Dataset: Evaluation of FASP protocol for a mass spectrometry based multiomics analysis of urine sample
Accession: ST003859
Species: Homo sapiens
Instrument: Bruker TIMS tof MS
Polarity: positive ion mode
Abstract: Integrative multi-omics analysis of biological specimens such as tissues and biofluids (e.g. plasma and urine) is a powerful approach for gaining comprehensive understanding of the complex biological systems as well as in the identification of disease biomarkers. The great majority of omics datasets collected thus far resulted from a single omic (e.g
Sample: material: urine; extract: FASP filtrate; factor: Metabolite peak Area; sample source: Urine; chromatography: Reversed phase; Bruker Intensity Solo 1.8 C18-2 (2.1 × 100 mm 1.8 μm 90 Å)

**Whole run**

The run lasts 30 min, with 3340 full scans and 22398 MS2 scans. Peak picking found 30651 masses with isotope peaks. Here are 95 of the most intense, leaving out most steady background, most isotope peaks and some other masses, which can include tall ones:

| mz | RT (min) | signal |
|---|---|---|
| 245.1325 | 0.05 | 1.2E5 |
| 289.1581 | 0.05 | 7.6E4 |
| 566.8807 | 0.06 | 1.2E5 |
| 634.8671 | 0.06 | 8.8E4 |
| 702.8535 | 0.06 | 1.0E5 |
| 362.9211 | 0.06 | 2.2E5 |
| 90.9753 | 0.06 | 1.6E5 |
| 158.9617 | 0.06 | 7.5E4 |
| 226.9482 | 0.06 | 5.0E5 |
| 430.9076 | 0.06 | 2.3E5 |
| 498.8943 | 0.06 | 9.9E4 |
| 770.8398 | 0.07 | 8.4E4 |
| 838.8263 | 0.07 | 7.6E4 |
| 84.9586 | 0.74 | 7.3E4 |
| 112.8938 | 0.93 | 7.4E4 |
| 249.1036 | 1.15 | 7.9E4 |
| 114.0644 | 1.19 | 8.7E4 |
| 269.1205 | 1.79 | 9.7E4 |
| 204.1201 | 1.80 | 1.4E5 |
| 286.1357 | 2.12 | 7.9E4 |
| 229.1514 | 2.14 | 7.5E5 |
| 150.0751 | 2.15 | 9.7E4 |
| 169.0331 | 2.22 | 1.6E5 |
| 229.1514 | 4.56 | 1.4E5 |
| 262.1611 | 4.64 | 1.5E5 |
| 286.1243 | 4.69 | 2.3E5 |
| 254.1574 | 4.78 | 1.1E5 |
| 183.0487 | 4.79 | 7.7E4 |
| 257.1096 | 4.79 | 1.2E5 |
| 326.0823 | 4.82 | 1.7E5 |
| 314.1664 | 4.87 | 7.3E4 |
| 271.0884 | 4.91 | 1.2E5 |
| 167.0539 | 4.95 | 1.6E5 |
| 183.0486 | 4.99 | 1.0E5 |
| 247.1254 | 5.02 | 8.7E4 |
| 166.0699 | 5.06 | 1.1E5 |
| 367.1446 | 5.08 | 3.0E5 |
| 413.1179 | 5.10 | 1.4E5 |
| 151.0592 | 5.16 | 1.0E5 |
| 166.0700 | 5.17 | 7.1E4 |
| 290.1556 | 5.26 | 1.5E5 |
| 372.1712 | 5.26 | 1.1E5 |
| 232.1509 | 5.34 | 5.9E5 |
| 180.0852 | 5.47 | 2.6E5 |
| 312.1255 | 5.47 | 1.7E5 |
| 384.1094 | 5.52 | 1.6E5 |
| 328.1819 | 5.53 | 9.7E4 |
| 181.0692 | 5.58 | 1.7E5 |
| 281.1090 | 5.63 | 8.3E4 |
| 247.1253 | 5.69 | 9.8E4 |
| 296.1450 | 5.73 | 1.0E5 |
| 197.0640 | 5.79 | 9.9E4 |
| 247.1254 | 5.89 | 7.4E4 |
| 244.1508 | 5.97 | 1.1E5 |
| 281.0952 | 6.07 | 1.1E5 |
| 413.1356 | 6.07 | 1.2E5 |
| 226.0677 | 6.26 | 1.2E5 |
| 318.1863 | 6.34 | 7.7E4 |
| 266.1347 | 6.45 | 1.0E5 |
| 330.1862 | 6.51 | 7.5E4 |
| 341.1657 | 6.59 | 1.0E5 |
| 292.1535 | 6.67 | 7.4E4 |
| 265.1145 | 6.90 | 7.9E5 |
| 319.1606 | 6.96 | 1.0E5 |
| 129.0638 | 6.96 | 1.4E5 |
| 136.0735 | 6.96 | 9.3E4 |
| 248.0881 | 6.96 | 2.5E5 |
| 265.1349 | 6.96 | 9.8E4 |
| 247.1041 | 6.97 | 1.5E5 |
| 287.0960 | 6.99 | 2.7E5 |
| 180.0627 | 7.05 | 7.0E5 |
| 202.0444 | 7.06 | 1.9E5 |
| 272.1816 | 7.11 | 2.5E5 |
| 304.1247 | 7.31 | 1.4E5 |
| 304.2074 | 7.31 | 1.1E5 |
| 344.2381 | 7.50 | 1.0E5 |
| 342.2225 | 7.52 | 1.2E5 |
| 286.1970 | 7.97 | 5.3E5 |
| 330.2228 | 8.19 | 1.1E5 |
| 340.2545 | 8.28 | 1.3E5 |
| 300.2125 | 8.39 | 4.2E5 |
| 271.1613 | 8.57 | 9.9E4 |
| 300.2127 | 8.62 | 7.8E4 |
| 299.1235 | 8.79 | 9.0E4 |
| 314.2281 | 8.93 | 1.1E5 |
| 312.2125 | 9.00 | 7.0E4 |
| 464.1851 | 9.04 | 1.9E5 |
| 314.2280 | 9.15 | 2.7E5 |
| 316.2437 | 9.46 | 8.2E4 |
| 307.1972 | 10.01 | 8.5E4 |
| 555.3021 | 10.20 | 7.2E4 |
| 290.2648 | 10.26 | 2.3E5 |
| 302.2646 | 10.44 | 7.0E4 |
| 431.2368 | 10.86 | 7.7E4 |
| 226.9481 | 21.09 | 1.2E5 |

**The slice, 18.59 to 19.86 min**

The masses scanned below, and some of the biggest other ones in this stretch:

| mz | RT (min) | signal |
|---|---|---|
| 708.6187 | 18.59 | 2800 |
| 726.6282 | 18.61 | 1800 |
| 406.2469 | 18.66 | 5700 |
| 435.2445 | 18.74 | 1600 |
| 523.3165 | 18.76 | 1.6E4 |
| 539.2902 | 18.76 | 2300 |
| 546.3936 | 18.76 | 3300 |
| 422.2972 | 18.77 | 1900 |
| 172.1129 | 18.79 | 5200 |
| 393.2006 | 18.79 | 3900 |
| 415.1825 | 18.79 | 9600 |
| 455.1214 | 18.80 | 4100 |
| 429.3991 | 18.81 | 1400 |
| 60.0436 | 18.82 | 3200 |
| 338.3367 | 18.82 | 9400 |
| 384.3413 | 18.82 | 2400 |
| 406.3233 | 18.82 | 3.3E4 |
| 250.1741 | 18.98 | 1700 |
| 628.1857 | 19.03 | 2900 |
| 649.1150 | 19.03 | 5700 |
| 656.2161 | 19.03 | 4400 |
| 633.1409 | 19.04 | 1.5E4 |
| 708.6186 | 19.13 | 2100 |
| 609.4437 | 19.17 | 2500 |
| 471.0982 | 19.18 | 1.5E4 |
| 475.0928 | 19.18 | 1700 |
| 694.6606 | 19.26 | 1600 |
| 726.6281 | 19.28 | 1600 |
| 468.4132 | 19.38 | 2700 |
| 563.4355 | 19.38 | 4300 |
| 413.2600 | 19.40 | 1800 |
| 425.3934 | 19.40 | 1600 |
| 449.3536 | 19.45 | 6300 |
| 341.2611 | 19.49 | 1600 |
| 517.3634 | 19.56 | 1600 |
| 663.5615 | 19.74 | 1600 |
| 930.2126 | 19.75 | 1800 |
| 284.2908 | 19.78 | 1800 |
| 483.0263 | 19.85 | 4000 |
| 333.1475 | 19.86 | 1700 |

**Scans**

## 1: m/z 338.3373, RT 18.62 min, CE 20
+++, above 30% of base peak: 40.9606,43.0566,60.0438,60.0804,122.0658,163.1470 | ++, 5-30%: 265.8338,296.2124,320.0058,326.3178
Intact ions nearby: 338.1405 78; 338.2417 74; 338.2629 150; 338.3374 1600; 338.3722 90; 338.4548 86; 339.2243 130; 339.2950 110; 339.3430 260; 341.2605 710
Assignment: Best ion formula, uncertain: C22H44NO+. A better scan would help confirm this. Some main peaks are unassigned, so the spectrum may be mixed.

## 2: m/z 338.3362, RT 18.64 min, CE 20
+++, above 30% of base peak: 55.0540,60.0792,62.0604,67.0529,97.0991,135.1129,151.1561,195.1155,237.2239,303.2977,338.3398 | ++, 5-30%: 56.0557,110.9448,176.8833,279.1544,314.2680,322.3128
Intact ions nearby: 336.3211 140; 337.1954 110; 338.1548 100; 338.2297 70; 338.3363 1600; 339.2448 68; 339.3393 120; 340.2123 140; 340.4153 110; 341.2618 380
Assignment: Ion formula C22H44NO+; adduct and structure open. A better scan would help confirm this.

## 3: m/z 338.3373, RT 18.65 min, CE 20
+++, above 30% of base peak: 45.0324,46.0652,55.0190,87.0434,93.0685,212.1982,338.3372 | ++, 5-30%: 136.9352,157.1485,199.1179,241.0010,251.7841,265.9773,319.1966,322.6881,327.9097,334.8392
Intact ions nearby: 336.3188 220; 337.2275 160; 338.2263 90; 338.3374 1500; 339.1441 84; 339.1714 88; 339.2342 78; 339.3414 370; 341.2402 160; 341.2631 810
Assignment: Best ion formula, uncertain: C22H44NO+. A better scan would help confirm this.
Annotated peaks: m/z 45.0324 C2H5O+; m/z 46.0652 C2H8N+; m/z 55.0190 C3H3O+; m/z 93.0685 C7H9+; m/z 212.1982 C13H26NO+; m/z 338.3372 precursor

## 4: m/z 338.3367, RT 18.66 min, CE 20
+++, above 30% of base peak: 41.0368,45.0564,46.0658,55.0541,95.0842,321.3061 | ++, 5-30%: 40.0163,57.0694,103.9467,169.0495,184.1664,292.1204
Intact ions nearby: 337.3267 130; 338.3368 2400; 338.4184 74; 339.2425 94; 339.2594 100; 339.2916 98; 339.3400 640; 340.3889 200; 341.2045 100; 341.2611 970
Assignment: Best ion formula, uncertain: C22H44NO+. A better scan would help confirm this.
Annotated peaks: m/z 40.0163 C2H2N+; m/z 41.0368 C3H5+; m/z 46.0658 C2H8N+; m/z 55.0541 C4H7+; m/z 57.0694 C4H9+; m/z 95.0842 C7H11+

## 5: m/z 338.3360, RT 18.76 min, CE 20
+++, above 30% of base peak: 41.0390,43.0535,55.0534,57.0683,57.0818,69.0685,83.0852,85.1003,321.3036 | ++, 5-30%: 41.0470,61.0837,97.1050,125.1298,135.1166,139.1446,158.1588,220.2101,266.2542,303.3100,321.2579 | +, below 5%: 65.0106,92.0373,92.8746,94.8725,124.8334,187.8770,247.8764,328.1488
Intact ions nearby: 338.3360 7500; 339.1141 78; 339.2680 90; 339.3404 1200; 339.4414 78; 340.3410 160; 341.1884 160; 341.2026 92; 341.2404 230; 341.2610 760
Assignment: Ion formula C22H44NO+; adduct and structure open. A better scan would help confirm this.
Annotated peaks: m/z 41.0390 C3H5+; m/z 43.0535 C3H7+; m/z 55.0534 C4H7+; m/z 57.0683 C4H9+; m/z 69.0685 C5H9+; m/z 83.0852 C6H11+; m/z 85.1003 C6H13+; m/z 135.1166 C10H15+

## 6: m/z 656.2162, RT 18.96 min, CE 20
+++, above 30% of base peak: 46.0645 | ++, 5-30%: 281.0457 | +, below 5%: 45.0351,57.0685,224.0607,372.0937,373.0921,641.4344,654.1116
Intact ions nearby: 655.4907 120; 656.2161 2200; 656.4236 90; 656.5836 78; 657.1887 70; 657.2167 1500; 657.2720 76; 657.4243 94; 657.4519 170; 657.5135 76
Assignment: Small ions: 46.0645 C2H8N+. Ranked ion formulas (unconfirmed): C29H38NO16+ 0.27.

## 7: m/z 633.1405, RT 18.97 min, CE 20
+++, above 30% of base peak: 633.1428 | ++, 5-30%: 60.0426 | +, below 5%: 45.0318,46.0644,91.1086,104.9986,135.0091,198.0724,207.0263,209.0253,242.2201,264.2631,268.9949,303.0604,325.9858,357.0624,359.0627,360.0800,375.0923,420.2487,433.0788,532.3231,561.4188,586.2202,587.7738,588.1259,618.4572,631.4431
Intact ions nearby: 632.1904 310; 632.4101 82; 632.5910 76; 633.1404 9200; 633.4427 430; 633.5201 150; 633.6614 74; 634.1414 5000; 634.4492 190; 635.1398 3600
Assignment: Best ion formula, uncertain: C27H30NaO16+. A better scan would help confirm this.

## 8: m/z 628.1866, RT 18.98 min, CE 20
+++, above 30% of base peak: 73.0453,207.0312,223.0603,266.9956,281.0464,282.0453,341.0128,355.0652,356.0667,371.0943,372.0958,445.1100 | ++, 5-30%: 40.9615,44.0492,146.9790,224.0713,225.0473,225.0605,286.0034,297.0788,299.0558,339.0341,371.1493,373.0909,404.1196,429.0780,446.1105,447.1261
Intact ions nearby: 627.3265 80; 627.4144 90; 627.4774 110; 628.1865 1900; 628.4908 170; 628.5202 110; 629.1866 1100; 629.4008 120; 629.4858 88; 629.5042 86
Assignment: Appears at about the same time as scan 7, and the two masses fit one molecule, C27H30O16, as [M+Na]+ there and [M+NH4]+ here. That would make the ion C27H34NO16+.
Annotated peaks: m/z 44.0492 C2H6N+; m/z 223.0603 C11H11O5+; m/z 224.0713 C14H10NO2+; m/z 225.0605 C7H13O8+; m/z 266.9956 C7H7O11+; m/z 282.0453 C8H12NO10+; m/z 286.0034 C6H8NO12+; m/z 297.0788 C10H17O10+; m/z 339.0341 C14H11O10+; m/z 341.0128 C13H9O11+; m/z 355.0652 C15H15O10+; m/z 371.0943 C16H19O10+; m/z 373.0909 C19H17O8+; m/z 404.1196 C16H22NO11+; m/z 445.1100 C22H21O10+; m/z 447.1261 C22H23O10+

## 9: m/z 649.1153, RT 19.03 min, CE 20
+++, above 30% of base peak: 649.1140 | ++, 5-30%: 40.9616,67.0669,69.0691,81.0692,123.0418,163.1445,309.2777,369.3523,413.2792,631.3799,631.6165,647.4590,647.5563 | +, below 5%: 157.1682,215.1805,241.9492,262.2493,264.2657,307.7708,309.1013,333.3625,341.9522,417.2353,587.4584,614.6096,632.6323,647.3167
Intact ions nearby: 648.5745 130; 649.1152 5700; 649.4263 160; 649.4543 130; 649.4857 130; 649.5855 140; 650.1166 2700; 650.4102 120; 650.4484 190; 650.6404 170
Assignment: Appears at about the same time as scan 7, and the two masses fit one molecule, C27H30O16, as [M+Na]+ there and [M+K]+ here. The ion is then C27H30KO16+.

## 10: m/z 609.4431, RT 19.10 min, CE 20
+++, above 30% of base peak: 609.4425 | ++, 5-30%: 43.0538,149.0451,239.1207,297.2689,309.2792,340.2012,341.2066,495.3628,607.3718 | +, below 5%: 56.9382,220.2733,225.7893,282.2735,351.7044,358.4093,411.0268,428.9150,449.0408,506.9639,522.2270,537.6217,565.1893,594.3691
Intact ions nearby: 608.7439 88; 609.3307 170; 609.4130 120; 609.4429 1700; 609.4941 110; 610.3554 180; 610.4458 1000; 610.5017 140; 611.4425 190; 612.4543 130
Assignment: Small ions: 43.0538 C3H7+. Ranked ion formulas (unconfirmed): C32H66O8P+ 0.43; C34H61N2O7+ 0.11.

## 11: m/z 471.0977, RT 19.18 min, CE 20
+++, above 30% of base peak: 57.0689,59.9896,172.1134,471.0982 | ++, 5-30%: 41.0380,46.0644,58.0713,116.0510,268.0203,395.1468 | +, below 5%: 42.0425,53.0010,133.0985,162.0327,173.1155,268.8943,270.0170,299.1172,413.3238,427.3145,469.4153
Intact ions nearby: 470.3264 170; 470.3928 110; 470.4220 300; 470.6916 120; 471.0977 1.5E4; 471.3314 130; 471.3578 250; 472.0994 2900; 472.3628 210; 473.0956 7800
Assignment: Mass differences fit C8H13NO5 to 268.0203. Small ions: 57.0689 C4H9+, 46.0644 C2H8N+, 41.0380 C3H5+.

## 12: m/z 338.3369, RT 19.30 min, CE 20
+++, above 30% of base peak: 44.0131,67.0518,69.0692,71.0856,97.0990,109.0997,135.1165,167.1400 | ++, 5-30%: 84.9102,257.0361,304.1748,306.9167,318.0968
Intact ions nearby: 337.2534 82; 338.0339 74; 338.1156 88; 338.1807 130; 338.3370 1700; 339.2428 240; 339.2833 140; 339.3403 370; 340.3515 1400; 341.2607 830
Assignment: Best ion formula, uncertain: C22H44NO+. A better scan would help confirm this.
Annotated peaks: m/z 44.0131 CH2NO+; m/z 69.0692 C5H9+; m/z 71.0856 C5H11+; m/z 97.0990 C7H13+; m/z 109.0997 C8H13+; m/z 135.1165 C10H15+

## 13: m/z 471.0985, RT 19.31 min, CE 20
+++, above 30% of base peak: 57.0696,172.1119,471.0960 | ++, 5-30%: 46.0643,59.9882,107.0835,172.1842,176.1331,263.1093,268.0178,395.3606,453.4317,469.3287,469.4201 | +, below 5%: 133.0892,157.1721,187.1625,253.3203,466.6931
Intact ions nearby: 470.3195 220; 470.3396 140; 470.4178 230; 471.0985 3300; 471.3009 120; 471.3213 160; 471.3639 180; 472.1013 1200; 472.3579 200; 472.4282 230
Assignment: Mass differences fit C8H13NO5 to 268.0178. Small ions: 57.0696 C4H9+, 46.0643 C2H8N+.

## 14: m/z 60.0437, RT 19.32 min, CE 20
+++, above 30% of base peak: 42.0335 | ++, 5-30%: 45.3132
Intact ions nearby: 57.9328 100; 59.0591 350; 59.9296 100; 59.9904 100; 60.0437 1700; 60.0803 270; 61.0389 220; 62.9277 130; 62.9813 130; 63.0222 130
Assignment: Best ion formula, uncertain: C2H6NO+. May be an in-source fragment.
Annotated peaks: m/z 42.0335 C2H4N+

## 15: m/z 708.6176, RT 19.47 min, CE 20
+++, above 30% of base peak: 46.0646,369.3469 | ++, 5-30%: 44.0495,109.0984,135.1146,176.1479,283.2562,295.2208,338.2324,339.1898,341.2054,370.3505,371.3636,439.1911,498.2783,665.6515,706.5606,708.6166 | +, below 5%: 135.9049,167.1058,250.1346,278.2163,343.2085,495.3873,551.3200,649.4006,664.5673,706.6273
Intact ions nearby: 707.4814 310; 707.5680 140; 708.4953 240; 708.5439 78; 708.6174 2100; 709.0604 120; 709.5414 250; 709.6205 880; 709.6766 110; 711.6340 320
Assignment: Small ions: 46.0646 C2H8N+, 44.0495 C2H6N+.

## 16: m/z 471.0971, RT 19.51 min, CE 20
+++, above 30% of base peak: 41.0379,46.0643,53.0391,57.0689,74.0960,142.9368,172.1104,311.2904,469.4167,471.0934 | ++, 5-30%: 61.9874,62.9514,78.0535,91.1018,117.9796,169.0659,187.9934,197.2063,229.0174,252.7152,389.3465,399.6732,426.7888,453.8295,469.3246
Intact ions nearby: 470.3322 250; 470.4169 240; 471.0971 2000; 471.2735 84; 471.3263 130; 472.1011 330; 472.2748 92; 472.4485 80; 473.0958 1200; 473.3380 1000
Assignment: Small ions: 78.0535 C2H8NO2+, 74.0960 C4H12N+, 57.0689 C4H9+, 53.0391 C4H5+, 46.0643 C2H8N+, 41.0379 C3H5+.

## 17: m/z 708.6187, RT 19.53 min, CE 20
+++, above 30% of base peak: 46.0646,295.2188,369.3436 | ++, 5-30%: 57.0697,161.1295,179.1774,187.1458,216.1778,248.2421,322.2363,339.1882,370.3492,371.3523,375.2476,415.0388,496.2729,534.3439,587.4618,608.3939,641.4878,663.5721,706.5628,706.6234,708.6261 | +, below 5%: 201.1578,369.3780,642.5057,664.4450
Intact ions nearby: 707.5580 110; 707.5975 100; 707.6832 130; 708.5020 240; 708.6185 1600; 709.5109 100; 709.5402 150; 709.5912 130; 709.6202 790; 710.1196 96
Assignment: Small ions: 57.0697 C4H9+, 46.0646 C2H8N+.

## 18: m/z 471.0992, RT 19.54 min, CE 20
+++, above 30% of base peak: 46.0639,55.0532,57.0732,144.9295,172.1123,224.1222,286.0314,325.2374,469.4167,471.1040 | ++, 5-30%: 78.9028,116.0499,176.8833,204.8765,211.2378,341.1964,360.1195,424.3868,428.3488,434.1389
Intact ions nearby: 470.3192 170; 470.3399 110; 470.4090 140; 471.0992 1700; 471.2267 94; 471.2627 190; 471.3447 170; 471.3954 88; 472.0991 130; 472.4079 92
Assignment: Small ions: 55.0532 C4H7+, 46.0639 C2H8N+.

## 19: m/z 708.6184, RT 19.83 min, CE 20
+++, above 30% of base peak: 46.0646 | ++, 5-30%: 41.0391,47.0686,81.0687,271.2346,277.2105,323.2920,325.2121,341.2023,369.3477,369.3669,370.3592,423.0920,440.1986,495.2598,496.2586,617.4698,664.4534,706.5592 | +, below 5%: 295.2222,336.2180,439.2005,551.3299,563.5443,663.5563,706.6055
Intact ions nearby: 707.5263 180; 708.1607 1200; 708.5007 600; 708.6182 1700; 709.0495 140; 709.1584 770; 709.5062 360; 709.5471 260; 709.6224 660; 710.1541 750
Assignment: Small ions: 46.0646 C2H8N+, 41.0391 C3H5+. The spectrum may be mixed.

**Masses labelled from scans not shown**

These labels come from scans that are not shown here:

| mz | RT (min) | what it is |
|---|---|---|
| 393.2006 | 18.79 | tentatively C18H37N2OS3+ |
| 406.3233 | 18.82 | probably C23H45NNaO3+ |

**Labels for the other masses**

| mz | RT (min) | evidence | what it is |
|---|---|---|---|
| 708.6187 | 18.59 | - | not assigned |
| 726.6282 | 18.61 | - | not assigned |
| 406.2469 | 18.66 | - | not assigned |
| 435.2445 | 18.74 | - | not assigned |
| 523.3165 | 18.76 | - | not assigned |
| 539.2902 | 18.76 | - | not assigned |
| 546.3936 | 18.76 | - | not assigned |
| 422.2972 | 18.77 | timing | probably [M+K]+ of the molecule that gives 406.3233 (C23H45NO3) |
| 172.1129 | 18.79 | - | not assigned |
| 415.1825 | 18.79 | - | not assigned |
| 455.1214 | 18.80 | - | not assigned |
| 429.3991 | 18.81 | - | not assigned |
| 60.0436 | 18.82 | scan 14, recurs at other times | tentatively C2H6NO+ (perhaps background, or a peak's tail) |
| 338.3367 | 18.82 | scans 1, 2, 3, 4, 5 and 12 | tentatively C22H44NO+ (the spectrum may be mixed) |
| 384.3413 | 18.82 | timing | probably [M+H]+ of the molecule that gives 406.3233 (C23H45NO3) |
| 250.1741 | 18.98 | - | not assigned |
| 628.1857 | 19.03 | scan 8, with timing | probably [M+NH4]+ of the molecule that gives 633.1409 (tentatively C27H30O16) |
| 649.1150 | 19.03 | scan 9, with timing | probably [M+K]+ of the molecule that gives 633.1409 (tentatively C27H30O16) |
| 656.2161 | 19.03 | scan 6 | not assigned |
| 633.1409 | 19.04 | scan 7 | tentatively C27H30NaO16+, which with 628.1857 and 649.1150 fits [M+Na]+ of C27H30O16 |
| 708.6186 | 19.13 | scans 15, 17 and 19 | not assigned |
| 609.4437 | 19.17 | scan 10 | not assigned |
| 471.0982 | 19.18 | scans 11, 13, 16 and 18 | not assigned |
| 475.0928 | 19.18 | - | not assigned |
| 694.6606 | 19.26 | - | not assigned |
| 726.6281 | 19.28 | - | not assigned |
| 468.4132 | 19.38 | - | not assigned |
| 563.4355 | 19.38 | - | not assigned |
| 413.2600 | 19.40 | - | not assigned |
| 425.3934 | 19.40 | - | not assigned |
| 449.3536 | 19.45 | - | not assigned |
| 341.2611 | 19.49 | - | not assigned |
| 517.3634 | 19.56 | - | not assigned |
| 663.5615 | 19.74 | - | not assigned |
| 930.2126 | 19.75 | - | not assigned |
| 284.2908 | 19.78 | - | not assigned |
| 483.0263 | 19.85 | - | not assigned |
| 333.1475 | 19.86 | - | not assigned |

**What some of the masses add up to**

- At 18.82 min, 3 masses probably come from one molecule, C23H45NO3: 406.3233 [M+Na]+, 384.3413 [M+H]+ and 422.2972 [M+K]+.
- At 19.04 min, 3 masses probably come from one molecule, C27H30O16: 633.1409 [M+Na]+, 628.1857 [M+NH4]+ and 649.1150 [M+K]+.